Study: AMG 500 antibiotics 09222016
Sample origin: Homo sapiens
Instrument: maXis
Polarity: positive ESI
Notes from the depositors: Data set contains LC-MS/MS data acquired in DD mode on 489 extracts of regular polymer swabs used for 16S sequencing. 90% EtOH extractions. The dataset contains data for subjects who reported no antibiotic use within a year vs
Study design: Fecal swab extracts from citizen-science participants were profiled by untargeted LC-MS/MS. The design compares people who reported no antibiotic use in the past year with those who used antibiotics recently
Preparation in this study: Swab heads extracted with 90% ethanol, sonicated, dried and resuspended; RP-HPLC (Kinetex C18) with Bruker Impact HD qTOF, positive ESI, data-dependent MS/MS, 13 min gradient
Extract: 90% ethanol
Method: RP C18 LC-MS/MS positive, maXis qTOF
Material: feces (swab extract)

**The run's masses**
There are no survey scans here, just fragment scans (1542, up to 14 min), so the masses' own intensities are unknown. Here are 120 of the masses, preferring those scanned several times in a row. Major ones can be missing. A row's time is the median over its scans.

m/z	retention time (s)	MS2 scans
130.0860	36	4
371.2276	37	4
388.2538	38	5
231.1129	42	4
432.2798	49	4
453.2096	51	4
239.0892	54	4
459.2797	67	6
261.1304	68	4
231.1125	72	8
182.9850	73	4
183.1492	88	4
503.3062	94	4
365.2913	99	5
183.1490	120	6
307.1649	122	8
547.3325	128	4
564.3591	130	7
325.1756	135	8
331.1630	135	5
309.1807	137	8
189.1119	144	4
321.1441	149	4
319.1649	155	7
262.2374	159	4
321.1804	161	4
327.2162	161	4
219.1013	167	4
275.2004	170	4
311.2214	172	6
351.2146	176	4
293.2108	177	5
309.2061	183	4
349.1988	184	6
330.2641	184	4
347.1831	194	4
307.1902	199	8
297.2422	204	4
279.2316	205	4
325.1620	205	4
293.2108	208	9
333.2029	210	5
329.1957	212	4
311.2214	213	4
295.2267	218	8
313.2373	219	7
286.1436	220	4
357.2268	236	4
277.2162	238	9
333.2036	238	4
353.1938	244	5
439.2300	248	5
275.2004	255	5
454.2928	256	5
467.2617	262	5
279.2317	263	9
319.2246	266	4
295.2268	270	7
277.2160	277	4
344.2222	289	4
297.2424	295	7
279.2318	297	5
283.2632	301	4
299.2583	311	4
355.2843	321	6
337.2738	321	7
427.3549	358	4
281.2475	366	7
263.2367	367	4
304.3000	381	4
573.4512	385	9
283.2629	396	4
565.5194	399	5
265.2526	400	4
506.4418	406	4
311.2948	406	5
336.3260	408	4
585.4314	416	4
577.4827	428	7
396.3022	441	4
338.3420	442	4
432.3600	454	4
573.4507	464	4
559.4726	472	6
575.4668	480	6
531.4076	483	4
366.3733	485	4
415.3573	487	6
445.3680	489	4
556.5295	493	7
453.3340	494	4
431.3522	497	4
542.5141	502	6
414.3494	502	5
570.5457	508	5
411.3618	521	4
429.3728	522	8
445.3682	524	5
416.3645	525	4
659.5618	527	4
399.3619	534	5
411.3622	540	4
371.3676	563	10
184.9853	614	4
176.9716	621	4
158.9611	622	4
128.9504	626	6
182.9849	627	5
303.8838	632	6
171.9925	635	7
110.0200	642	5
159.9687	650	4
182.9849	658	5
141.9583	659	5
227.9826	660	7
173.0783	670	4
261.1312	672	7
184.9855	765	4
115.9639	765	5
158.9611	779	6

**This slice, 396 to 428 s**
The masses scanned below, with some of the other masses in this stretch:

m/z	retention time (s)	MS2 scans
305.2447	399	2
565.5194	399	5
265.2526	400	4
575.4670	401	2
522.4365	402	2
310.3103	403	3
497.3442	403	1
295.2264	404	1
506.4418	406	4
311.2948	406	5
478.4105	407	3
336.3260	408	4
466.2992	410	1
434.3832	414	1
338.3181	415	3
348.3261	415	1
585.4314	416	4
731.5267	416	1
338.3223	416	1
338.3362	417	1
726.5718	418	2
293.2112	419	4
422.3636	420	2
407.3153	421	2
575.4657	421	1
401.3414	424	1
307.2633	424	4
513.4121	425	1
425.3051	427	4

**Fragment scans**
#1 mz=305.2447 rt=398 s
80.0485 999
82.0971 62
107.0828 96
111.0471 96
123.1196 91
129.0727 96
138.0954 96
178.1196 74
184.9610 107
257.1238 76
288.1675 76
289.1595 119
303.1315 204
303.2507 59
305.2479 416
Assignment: The ion is C18H34NaO2+. Another ion of the same compound would help confirm this.

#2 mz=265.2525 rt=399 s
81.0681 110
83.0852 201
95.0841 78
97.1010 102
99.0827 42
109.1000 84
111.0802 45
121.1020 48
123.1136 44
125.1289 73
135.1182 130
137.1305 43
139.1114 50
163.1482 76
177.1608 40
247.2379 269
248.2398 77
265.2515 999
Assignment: Fragments: 163.1482 C12H19+, 109.1000 C8H13+, 97.1010 C7H13+, 83.0852 C6H11+. The ion is C18H33O+. May be an in-source fragment.

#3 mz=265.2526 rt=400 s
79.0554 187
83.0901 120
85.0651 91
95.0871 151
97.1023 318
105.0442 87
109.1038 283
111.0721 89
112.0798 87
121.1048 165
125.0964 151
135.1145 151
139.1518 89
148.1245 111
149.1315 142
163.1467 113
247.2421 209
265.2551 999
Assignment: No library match. No confident formula. Neutral losses: H2O to 247.2421. Fragments with one fitting formula: 149.1315 C11H17+, 125.0964 C8H13O+, 85.0651 C5H9O+.

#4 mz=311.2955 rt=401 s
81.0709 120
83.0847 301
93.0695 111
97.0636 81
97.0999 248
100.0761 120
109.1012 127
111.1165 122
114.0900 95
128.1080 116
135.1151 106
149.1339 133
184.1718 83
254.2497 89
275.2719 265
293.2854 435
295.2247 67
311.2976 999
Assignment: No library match. No confident formula. Neutral losses: H2O to 293.2854. Fragments with one fitting formula: 111.1165 C8H15+, 109.1012 C8H13+, 100.0761 C5H10NO+, 93.0695 C7H9+, 83.0847 C6H11+.

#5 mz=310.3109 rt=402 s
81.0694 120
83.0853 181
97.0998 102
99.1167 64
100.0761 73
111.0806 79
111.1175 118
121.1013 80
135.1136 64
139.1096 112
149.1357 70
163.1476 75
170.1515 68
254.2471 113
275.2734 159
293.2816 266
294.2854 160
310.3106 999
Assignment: The ion is C20H40NO+.

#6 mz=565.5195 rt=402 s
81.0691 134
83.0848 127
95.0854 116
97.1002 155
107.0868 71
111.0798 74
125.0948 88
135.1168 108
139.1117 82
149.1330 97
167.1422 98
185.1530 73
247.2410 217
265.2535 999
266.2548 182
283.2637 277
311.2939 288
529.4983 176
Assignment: Assigned product ions: 529.4983 C36H65O2+, 311.2939 C20H39O2+, 283.2637 C18H35O2+, 247.2410 C18H31+, 97.1002 C7H13+, 81.0691 C6H9+. The ion is C36H69O4+. Estimated probability 1.00.

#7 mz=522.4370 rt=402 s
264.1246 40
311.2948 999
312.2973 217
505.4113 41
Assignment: The ion is C28H60NO7+. Some main peaks are unassigned, so the spectrum may be mixed.

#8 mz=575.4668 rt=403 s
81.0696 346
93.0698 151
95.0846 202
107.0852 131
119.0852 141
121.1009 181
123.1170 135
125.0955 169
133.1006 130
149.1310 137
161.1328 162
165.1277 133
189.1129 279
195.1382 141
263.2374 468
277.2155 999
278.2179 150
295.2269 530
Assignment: The ion is C36H63O5+. This scan alone may not settle the call. Estimated probability 0.92.

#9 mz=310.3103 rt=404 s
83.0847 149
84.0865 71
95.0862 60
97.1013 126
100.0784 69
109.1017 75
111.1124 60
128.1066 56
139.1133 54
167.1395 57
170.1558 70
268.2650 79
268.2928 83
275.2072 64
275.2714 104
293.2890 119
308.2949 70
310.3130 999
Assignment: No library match. No confident formula. Fragments with one fitting formula: 128.1066 C7H14NO+, 97.1013 C7H13+, 83.0847 C6H11+.

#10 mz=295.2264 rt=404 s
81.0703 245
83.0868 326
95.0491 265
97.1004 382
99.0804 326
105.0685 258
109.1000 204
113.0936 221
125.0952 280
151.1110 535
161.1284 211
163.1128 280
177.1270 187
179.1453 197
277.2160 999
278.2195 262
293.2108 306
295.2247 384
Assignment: Assigned ions: 277.2160 C18H29O2+, 151.1110 C10H15O+, 99.0804 C6H11O+, 97.1004 C7H13+. The ion is C18H31O3+. Estimated probability 1.00.

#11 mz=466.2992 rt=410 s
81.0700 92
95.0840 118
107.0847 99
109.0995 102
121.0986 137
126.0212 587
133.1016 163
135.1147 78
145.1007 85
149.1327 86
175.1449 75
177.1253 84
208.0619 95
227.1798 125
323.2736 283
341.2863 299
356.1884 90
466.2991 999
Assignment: The ion is C26H44NO4S+. Estimated probability 0.99.

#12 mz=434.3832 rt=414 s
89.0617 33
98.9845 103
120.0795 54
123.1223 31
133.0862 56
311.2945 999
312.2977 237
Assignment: The ion is C24H52NO5+. Some main peaks are unassigned, so the spectrum may be mixed.

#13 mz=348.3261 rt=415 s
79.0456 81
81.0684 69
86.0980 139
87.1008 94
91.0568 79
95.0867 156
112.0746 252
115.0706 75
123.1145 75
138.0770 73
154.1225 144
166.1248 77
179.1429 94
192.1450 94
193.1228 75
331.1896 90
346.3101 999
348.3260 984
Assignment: Assigned product ions: 179.1429 C12H19O+, 154.1225 C9H16NO+, 112.0746 C6H10NO+. The ion is C23H42NO+.

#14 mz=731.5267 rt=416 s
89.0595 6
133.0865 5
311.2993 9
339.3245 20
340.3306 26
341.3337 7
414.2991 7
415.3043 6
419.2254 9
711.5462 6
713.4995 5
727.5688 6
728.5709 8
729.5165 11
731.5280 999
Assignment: Tentative composition C38H76NaO11+. Another ion of the same compound would help confirm this.

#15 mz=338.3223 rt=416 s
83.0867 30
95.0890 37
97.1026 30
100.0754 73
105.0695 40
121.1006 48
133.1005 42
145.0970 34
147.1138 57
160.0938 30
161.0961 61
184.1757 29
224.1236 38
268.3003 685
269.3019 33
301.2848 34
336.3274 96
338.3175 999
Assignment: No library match. No confident formula. Fragments with one fitting formula: 133.1005 C10H13+, 121.1006 C9H13+, 105.0695 C8H9+, 100.0754 C5H10NO+.

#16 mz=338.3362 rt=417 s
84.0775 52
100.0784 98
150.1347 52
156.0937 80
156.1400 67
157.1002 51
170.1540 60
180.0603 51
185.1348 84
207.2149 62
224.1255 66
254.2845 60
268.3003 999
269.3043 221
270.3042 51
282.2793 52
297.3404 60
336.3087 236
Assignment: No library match. No confident formula.

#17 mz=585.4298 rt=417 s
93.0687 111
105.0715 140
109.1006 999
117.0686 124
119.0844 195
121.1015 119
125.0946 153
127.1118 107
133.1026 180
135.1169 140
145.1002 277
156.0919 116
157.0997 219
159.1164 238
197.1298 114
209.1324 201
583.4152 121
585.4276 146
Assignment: Tentatively Antheraxanthin, CC(C=CC=C(C)C=CC1=C(C)CC(O)CC1(C)C)=CC=CC=C(C)C=CC=C(C)C=CC12OC1(C)CC(O)CC2(C)C or a related isomer (C40H56O3, [M+H]+). Estimated probability 0.62. Class: Prenol lipids.

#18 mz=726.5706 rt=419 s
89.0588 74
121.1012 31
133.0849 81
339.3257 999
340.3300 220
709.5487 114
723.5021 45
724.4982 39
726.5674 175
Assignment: C38H80NO11+; most likely C38H76O11 as [M+NH4]+. No structure assigned. Estimated probability 0.75.
Candidates for C38H76O11 [M+NH4]+, with the chance of each: CCCCCCCCC=CCCCCCCCCOCCOCCOCCOCCOCCOCCOCCOCCOCCOCCO, p=23% | CCCCCCCCCCCCCCCCCCCC(=O)OCCOCCOCCOCCOCCOCCOCCOCCOCCO (in silico), p=11% | other, p=66%

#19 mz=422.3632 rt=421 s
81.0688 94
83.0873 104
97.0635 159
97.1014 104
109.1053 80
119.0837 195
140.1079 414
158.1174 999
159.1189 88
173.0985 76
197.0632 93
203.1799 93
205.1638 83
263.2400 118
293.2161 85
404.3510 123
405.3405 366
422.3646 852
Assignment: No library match. No confident formula. Neutral losses: H2O to 404.3510. Fragments with one fitting formula: 158.1174 C8H16NO2+, 97.1014 C7H13+.

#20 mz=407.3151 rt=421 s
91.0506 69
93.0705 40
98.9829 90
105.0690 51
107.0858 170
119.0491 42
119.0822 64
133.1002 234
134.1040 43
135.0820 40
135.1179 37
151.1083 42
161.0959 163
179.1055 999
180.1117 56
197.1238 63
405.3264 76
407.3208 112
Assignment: Tentative composition C25H43O4+. This scan alone may not settle the call. Estimated probability 0.78.

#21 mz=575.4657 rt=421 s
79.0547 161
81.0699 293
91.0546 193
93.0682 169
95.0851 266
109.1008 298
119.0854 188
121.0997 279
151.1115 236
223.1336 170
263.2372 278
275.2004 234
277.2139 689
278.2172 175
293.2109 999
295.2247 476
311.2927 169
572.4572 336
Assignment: Tentative composition C36H63O5+. Estimated probability 0.60.

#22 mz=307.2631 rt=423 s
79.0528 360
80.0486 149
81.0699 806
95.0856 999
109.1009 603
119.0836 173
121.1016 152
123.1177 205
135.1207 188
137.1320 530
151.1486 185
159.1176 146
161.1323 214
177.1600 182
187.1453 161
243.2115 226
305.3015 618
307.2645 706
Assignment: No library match. No confident formula. Fragments with one fitting formula: 161.1323 C12H17+, 137.1320 C10H17+, 109.1009 C8H13+, 95.0856 C7H11+, 81.0699 C6H9+.

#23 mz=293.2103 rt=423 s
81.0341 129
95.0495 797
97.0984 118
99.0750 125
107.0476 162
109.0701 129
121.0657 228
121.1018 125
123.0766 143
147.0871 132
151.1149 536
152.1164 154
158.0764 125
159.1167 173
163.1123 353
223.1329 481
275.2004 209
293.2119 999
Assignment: Assigned ions: 223.1329 C13H19O3+, 95.0495 C6H7O+. C18H29O3+; most likely C18H28O3 as [M+H]+. No structure assigned.

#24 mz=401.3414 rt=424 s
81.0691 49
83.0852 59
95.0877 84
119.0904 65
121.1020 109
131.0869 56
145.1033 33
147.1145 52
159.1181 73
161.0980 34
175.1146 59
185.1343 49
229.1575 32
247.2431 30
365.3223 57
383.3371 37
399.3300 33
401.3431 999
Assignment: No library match. No confident formula. Fragments with one fitting formula: 83.0852 C6H11+, 81.0691 C6H9+.

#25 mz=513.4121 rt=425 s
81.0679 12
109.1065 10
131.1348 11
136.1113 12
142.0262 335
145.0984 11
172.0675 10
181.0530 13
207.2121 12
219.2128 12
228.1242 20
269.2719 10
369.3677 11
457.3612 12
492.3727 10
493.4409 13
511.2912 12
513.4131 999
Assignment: Tentative composition C28H58NaO6+. Another ion of the same compound would help confirm this.

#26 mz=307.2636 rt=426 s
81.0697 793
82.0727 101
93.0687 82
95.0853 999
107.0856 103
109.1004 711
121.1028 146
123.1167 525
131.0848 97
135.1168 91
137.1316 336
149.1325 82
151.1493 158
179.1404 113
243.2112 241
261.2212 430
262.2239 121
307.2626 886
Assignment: C20H35O2+; most likely C20H34O2 as [M+H]+. No structure assigned. Estimated probability 0.95.

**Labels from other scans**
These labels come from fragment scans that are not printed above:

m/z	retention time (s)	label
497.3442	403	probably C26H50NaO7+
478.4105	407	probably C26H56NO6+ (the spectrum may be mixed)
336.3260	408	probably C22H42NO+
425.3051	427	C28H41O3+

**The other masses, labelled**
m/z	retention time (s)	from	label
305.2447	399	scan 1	probably C18H34NaO2+
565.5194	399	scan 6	C36H69O4+
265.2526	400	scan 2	probably C18H33O+
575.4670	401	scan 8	probably C36H63O5+
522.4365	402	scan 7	probably C28H60NO7+ (the spectrum may be mixed)
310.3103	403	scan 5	probably C20H40NO+
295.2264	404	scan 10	C18H31O3+
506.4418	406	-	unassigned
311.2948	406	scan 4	unassigned
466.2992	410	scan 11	C26H44NO4S+
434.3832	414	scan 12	probably C24H52NO5+ (the spectrum may be mixed)
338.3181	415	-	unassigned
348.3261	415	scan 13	probably C23H42NO+
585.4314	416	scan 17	tentatively Antheraxanthin or an isomer, C40H56O3 [M+H]+
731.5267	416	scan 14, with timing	probably [M+Na]+ of the molecule that gives 726.5718 (C38H76O11)
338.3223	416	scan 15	unassigned
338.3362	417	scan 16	unassigned
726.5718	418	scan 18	probably C38H76O11 [M+NH4]+
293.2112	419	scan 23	probably C18H28O3 [M+H]+
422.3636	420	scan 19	unassigned
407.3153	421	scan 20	tentatively C25H43O4+
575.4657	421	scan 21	tentatively C36H63O5+
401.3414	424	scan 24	unassigned
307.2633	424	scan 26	probably C20H34O2 [M+H]+
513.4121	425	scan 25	tentatively C28H58NaO6+

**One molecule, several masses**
- At 418 s, 2 masses probably come from one molecule, C38H76O11: 726.5718 [M+NH4]+ and 731.5267 [M+Na]+.